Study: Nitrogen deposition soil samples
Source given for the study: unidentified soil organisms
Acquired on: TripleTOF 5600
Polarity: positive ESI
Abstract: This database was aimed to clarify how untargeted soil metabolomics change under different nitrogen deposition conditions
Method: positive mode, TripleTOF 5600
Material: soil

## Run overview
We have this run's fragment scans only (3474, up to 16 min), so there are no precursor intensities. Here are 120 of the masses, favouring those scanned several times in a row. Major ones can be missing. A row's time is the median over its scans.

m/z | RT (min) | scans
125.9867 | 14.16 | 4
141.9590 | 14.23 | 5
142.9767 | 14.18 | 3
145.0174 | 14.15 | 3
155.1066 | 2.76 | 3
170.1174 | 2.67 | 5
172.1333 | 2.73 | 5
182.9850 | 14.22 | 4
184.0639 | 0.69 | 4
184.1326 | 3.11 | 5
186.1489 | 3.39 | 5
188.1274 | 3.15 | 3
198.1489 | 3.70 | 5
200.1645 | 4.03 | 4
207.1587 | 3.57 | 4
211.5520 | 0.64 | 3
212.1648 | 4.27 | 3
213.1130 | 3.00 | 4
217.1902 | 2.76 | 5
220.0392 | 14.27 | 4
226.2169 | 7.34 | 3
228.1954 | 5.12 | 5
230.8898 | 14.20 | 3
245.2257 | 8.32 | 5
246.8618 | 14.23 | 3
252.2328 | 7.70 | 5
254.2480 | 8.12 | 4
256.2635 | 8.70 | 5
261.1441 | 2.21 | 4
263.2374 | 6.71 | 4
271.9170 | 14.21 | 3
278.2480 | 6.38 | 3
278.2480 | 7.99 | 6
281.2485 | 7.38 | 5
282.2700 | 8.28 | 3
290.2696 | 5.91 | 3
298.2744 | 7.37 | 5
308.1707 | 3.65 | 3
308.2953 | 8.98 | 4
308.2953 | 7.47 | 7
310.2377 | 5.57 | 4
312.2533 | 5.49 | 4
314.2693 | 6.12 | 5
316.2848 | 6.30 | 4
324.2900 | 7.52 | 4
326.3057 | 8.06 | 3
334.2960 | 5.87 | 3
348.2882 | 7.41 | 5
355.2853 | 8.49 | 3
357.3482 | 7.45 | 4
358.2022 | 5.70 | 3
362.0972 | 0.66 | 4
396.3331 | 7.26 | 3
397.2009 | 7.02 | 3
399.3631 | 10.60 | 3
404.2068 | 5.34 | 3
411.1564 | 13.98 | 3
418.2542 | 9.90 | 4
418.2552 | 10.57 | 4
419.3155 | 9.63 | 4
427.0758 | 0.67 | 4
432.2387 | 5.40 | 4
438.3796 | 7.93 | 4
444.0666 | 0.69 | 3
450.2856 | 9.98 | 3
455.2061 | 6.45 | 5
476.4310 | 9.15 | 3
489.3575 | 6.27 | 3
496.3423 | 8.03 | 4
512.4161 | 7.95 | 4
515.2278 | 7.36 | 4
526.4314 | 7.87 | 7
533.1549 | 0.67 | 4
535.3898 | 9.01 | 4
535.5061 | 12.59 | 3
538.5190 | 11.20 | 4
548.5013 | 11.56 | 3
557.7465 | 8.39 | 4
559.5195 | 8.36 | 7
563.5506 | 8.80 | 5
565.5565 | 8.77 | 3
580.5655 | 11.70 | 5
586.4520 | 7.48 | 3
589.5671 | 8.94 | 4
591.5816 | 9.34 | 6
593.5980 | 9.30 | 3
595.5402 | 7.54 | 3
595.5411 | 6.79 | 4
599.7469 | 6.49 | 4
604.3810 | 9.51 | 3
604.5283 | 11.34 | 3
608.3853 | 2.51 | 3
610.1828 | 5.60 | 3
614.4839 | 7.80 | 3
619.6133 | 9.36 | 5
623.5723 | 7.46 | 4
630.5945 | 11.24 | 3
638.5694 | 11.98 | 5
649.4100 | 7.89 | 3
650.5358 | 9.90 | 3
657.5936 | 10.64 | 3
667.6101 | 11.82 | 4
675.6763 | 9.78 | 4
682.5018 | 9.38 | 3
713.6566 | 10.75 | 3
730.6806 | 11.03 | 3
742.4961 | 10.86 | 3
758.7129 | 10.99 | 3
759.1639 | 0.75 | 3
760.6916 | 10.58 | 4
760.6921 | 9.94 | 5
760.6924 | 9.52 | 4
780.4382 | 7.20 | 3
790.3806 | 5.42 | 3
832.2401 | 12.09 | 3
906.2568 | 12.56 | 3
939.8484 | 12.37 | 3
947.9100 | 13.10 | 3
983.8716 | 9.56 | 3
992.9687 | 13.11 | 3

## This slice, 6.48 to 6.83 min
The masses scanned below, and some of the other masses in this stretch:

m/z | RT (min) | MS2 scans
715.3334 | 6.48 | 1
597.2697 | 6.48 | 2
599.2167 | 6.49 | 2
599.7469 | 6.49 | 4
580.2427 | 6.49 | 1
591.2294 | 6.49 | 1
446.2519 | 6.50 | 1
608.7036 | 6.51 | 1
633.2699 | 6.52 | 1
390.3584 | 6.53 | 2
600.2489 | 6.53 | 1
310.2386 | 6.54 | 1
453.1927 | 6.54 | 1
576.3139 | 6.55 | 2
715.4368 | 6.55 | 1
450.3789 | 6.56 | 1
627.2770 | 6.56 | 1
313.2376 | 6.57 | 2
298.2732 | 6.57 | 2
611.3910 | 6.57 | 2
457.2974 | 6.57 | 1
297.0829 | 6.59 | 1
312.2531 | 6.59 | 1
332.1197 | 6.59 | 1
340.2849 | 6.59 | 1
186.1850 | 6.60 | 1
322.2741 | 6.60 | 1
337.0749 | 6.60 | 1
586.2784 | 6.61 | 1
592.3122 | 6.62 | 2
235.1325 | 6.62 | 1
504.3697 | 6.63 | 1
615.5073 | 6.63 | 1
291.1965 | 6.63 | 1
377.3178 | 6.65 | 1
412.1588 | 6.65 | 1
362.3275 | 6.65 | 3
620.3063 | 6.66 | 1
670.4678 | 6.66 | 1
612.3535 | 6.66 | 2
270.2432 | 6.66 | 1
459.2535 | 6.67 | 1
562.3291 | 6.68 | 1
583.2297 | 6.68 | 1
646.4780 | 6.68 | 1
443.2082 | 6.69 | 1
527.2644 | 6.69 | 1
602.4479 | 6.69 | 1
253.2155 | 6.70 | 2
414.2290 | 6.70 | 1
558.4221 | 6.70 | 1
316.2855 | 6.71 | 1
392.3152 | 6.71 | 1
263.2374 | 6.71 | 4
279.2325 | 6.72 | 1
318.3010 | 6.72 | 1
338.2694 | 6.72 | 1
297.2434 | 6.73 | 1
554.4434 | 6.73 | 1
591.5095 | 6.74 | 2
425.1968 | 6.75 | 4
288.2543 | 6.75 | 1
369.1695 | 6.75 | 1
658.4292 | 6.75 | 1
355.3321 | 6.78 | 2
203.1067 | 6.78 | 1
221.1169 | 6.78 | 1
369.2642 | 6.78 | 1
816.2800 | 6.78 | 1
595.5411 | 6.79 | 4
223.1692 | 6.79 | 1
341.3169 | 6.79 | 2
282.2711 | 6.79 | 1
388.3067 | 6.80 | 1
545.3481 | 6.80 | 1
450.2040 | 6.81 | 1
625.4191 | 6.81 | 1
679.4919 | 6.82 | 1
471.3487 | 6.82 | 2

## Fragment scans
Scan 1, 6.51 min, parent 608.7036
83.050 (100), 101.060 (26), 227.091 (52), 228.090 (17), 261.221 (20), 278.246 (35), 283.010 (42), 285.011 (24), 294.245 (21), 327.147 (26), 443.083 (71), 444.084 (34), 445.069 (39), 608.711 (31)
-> Low-mass fragments fit 101.060 C5H9O2+, 83.050 C5H7O+.

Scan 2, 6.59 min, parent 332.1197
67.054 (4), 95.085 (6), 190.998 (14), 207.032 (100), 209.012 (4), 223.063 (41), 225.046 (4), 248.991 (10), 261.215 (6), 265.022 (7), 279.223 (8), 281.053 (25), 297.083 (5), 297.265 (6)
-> Reads as siloxane background ion.

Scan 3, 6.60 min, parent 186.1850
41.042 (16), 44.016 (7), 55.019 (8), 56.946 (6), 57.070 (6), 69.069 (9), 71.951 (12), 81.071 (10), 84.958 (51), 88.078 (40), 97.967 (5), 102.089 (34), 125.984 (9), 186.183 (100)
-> Low-mass fragments fit 69.069 C5H9+, 57.070 C4H9+.

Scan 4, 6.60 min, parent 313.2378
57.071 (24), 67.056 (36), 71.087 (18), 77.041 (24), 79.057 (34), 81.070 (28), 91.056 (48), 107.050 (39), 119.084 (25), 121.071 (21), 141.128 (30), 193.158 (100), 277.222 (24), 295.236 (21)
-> Peaks explained: 193.158 C13H21O+, 141.128 C9H17O+, 107.050 C7H7O+. Ion formula C18H33O4+; adduct and structure open.

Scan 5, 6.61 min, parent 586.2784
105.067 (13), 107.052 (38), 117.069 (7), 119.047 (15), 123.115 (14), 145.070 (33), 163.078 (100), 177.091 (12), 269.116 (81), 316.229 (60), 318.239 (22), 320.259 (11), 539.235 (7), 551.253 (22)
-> Low-mass fragments fit 117.069 C9H9+.

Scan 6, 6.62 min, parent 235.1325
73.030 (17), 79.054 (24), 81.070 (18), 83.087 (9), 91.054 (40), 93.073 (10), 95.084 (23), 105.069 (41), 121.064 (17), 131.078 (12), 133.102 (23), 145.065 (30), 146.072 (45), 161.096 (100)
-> Fragment formulas: 161.096 C11H13O+, 105.069 C8H9+, 91.054 C7H7+. Ion formula C14H19O3+; adduct and structure open.

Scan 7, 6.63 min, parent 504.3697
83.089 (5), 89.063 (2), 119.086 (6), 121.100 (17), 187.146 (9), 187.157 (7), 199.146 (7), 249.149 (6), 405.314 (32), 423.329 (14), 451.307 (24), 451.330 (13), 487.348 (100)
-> Best ion formula, uncertain: C30H50NO5+. A better scan would help confirm this.

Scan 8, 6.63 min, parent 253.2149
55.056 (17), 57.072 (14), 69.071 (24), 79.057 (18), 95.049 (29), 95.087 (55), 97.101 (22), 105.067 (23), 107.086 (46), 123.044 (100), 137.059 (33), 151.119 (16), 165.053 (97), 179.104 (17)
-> Best ion formula, uncertain: C16H29O2+. A better scan would help confirm this.

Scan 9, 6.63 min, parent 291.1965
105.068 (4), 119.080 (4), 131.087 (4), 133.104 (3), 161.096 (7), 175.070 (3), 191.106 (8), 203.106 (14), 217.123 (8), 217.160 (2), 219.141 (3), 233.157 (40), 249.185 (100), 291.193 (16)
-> Ion formula C18H27O3+; adduct and structure open.
Structure candidates, most likely first: 8% COC(=O)CC(O)c1cc(C(C)(C)C)c(O)c(C(C)(C)C)c1 as [M+H-H2O]+ | 5% 1-(3,5-ditert-butyl-4-hydroxyphenyl)butane-1,3-dione, CC(=O)CC(=O)c1cc(C(C)(C)C)c(O)c(C(C)(C)C)c1 as [M+H]+ | 87% something else

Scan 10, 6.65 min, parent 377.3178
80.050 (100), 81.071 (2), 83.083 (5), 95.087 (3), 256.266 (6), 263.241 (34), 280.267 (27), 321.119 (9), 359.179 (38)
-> Ion formula C23H41N2O2+; adduct and structure open. A better scan would help confirm this.

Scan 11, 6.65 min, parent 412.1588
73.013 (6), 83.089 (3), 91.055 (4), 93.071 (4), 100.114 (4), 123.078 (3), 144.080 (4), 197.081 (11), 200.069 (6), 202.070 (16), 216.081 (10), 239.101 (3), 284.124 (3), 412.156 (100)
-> Low-mass fragments fit 144.080 C10H10N+, 93.071 C7H9+, 91.055 C7H7+. Possible markers: 91.055 (benzyl or tropylium). Formula candidates: C17H27NNaO9+ 0.11.

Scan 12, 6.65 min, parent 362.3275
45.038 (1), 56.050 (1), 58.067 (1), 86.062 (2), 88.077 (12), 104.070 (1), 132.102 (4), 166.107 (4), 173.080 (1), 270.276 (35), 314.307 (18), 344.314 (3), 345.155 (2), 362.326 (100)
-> Fragments: 314.307 C19H40NO2+, 166.107 C6H16NO4+, 88.077 C4H10NO+. Ion formula C20H44NO4+; adduct and structure open.

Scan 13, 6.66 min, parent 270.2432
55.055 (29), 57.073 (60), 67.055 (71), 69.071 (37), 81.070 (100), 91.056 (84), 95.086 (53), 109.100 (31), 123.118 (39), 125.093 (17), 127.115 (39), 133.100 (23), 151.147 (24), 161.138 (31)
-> Ion formula C16H32NO2+; adduct and structure open. A better scan would help confirm this.

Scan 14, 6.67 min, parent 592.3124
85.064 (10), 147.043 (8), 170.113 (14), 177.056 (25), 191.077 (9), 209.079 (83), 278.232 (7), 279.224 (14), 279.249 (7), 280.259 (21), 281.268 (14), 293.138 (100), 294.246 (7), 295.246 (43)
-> Best ion formula, uncertain: C31H46NO10+.

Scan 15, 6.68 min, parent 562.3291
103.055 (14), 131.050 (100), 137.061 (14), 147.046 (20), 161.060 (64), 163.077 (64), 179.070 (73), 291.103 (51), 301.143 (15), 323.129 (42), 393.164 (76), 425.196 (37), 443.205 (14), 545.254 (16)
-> Low-mass fragments fit 137.061 C8H9O2+, 103.055 C8H7+.

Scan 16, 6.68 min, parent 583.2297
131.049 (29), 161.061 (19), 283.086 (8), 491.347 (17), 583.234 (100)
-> Best ion formula, uncertain: C30H40KO9+. Another ion of the same compound would help confirm this.

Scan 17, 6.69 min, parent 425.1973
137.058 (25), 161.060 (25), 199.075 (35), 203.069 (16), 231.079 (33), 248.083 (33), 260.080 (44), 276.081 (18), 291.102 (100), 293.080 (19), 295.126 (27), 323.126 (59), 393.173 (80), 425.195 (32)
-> Losses from the precursor: CH4O to 393.173. Likely formula C25H28O6 ([M+H]+, ion C25H29O6+). A better scan would help confirm this.

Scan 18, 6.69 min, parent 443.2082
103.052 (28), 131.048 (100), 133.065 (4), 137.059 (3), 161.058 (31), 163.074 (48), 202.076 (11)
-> Ion formula C25H31O7+; adduct and structure open.

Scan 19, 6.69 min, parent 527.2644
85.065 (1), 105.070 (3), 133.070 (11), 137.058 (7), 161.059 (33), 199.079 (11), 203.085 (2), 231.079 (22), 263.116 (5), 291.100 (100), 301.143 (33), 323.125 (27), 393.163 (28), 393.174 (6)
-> Tentatively COc1cc(C2Oc3c(OC)cc(C=CCOC(=O)CC(C)C)cc3C2COC(=O)CC(C)C)ccc1O or a related isomer (C30H38O8, [M+H]+).
Structure candidates for C30H38O8 [M+H]+, most likely first: 44% COc1cc(C2Oc3c(OC)cc(C=CCOC(=O)CC(C)C)cc3C2COC(=O)CC(C)C)ccc1O | 56% something else

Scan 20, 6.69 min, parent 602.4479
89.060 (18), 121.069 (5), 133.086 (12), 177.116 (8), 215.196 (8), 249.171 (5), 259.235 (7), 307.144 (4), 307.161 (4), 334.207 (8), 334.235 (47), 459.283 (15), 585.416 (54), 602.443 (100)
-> Low-mass fragments fit 89.060 C4H9O2+. Possible markers: 89.060 (polyethylene glycol unit).

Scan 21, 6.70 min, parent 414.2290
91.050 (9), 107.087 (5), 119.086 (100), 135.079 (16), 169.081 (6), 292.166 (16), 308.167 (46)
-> Assigned ions: 135.079 C9H11O+, 119.086 C9H11+. Best ion formula, uncertain: C24H32NO5+.

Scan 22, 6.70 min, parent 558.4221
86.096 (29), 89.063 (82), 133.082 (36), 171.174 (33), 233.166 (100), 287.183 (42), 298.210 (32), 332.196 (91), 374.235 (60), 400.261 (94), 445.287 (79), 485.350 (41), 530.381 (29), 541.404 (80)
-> Low-mass fragments fit 86.096 C5H12N+. Possible markers: 86.096 (leucine or isoleucine immonium).

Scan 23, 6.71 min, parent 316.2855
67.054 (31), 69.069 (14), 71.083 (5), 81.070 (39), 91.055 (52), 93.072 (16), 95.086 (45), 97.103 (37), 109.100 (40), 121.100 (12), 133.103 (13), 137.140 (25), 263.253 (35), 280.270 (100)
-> Best ion formula, uncertain: C18H38NO3+.

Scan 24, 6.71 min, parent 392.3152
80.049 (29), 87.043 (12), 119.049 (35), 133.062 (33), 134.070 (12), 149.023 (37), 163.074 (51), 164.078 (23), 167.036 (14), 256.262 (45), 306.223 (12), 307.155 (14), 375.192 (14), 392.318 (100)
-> Low-mass fragments fit 87.043 C4H7O2+, 80.049 C5H6N+.

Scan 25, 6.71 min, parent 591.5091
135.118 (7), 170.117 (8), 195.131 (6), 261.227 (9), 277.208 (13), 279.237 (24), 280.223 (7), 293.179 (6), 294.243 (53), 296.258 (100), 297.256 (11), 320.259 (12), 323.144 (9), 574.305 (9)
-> Best ion formula, uncertain: C36H67N2O4+. Another ion of the same compound would help confirm this.

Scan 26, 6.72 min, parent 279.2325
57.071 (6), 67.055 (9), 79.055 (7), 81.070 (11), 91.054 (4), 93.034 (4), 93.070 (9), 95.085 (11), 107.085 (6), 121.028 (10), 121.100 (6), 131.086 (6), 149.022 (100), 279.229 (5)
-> Ion formula C18H31O2+; adduct and structure open. Some main peaks are unassigned, so the spectrum may be mixed.

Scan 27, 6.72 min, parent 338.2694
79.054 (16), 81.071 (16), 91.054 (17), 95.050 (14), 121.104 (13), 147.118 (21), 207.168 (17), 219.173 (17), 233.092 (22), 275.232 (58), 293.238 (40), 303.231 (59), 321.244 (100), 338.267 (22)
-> Losses from the precursor: NH3 to 321.244, H2O + NH3 to 303.231. Ion formula C20H36NO3+; adduct and structure open. A better scan would help confirm this.
Structure candidates for C20H32O3 [M+NH4]+, most likely first: 11% CC1=CC(=O)CC2C1(C)CCC(C)C2(C)CCC(C)CC(=O)O | 89% something else

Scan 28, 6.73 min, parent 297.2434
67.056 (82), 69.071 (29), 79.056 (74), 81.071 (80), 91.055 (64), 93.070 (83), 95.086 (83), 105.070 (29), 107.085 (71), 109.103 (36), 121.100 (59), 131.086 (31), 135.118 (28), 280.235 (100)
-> Ion formula C18H33O3+; adduct and structure open.

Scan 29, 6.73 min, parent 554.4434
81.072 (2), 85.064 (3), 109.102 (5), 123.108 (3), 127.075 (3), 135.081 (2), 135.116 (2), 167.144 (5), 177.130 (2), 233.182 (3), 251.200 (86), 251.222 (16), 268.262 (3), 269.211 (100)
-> Peaks explained: 269.211 C16H29O3+, 251.200 C16H27O2+, 167.144 C11H19O+, 109.102 C8H13+. Ion formula C32H60NO6+; adduct and structure open.

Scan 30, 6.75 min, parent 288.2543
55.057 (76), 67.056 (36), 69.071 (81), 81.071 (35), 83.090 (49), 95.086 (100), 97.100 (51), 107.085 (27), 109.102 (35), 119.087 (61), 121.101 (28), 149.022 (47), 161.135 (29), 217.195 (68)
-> Assigned product ions: 217.195 C16H25+, 119.087 C9H11+, 95.086 C7H11+, 69.071 C5H9+. Best ion formula, uncertain: C16H34NO3+.

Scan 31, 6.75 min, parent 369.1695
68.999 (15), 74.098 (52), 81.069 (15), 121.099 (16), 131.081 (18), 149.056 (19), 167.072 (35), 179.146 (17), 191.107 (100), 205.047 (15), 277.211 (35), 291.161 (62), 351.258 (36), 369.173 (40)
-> Best ion formula, uncertain: C22H25O5+. Some main peaks are unassigned, so the spectrum may be mixed.

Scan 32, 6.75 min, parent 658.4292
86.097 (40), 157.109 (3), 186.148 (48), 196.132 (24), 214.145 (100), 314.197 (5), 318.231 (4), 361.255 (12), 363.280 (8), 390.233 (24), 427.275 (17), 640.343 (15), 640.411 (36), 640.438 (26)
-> Peaks explained: 214.145 C11H20NO3+, 186.148 C10H20NO2+. Best ion formula, uncertain: C33H60N3O10+.
Structure candidates for C33H59N3O10 [M+H]+, most likely first: 16% CNC(C(=O)OC(C(=O)N(C)C(C(=O)OC(C(=O)N(C)C(C(=O)OC(C(=O)O)C(C)C)C(C)C)C(C)C)C(C)C)C(C)C)C(C)C | 84% something else

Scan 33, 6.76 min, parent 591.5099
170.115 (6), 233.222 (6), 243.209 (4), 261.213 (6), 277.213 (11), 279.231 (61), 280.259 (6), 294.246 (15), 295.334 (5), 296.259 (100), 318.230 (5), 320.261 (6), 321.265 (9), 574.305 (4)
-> Best ion formula, uncertain: C36H67N2O4+. Another ion of the same compound would help confirm this.

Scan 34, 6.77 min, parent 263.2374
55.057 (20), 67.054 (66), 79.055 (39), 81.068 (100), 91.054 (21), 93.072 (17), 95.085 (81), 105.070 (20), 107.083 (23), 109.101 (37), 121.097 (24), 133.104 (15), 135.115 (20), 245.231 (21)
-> Low-mass fragments fit 109.101 C8H13+, 95.085 C7H11+, 91.054 C7H7+, 79.055 C6H7+, 67.054 C5H7+. Possible markers: 91.054 (benzyl or tropylium).

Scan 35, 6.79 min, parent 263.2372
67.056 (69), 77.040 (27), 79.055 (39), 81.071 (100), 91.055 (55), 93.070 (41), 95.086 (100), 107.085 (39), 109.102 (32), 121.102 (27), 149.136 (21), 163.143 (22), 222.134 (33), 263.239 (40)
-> Likely formula C18H30O ([M+H]+, ion C18H31O+).
Structure candidates for C18H30O [M+H]+, most likely first: 7% 4-(4-cyclohexylcyclohexyl)cyclohexan-1-one, O=C1CCC(C2CCC(C3CCCCC3)CC2)CC1 | 7% CC12CCCC1C1CCC3(O)CCCCC3C1CC2 | 5% CC12CCCC1C1CCC3CCOCC3(C)C1CC2 | 5% CC12CCCC(O)(C1)C1CC3(CCCCC3)C1CC2 | 76% something else

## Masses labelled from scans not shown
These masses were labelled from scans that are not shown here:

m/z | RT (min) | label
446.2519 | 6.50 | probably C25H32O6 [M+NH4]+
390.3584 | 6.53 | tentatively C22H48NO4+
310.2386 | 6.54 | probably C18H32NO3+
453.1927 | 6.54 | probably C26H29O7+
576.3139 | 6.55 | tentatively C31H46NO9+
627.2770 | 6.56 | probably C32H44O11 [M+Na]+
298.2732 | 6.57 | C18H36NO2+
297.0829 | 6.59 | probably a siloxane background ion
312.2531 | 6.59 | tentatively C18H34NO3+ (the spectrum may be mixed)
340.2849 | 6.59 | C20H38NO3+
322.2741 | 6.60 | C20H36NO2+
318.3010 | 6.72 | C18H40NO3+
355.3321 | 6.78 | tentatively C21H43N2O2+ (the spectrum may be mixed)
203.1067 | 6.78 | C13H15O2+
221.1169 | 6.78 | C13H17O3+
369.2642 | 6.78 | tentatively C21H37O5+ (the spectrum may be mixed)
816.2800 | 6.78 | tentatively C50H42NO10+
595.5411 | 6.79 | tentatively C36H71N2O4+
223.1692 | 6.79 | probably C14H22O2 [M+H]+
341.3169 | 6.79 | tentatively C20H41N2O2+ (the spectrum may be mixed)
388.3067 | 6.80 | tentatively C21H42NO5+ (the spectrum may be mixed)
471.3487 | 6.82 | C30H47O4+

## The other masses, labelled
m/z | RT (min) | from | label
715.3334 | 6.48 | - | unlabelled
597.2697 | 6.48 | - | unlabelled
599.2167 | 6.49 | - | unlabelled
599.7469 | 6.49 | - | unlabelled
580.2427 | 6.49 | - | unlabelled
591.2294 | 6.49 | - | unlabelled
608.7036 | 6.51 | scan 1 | unlabelled
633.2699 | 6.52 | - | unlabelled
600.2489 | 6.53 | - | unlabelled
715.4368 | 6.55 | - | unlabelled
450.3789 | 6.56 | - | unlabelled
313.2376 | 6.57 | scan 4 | probably C18H33O4+
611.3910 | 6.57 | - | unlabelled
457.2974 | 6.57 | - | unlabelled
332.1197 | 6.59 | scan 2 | probably a siloxane background ion
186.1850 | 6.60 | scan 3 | unlabelled
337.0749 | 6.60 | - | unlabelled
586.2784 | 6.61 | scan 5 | unlabelled
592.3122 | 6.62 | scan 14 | tentatively C31H46NO10+
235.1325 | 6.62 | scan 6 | C14H19O3+
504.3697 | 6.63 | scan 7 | tentatively C30H50NO5+
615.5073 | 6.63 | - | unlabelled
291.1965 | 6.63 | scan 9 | C18H27O3+
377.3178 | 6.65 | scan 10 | probably C23H41N2O2+
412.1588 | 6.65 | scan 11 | unlabelled
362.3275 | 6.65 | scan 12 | C20H44NO4+
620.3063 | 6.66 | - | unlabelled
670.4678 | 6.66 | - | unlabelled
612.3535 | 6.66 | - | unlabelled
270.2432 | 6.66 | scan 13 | probably C16H32NO2+
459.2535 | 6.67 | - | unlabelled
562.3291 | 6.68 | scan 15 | unlabelled
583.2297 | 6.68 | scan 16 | tentatively C30H40KO9+
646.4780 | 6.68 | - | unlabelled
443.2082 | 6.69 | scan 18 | C25H31O7+
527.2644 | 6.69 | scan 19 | tentatively COc1cc(C2Oc3c(OC)cc(C=CCOC(=O)CC(C)C)cc3C2COC(=O)CC(C)C)ccc1O or an isomer, C30H38O8 [M+H]+
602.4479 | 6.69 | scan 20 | unlabelled
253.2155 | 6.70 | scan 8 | tentatively C16H29O2+
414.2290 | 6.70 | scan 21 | tentatively C24H32NO5+
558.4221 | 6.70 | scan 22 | unlabelled
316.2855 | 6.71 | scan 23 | tentatively C18H38NO3+
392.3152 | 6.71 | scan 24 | unlabelled
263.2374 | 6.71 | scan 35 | probably C18H30O [M+H]+
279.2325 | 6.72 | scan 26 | probably C18H31O2+ (the spectrum may be mixed)
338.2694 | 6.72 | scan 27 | probably C20H36NO3+
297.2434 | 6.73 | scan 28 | probably C18H33O3+
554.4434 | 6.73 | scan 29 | C32H60NO6+
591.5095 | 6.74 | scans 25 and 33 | tentatively C36H67N2O4+
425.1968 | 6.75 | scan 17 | probably C25H28O6 [M+H]+
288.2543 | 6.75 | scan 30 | tentatively C16H34NO3+
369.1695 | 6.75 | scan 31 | tentatively C22H25O5+ (the spectrum may be mixed)
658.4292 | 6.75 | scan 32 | tentatively C33H60N3O10+
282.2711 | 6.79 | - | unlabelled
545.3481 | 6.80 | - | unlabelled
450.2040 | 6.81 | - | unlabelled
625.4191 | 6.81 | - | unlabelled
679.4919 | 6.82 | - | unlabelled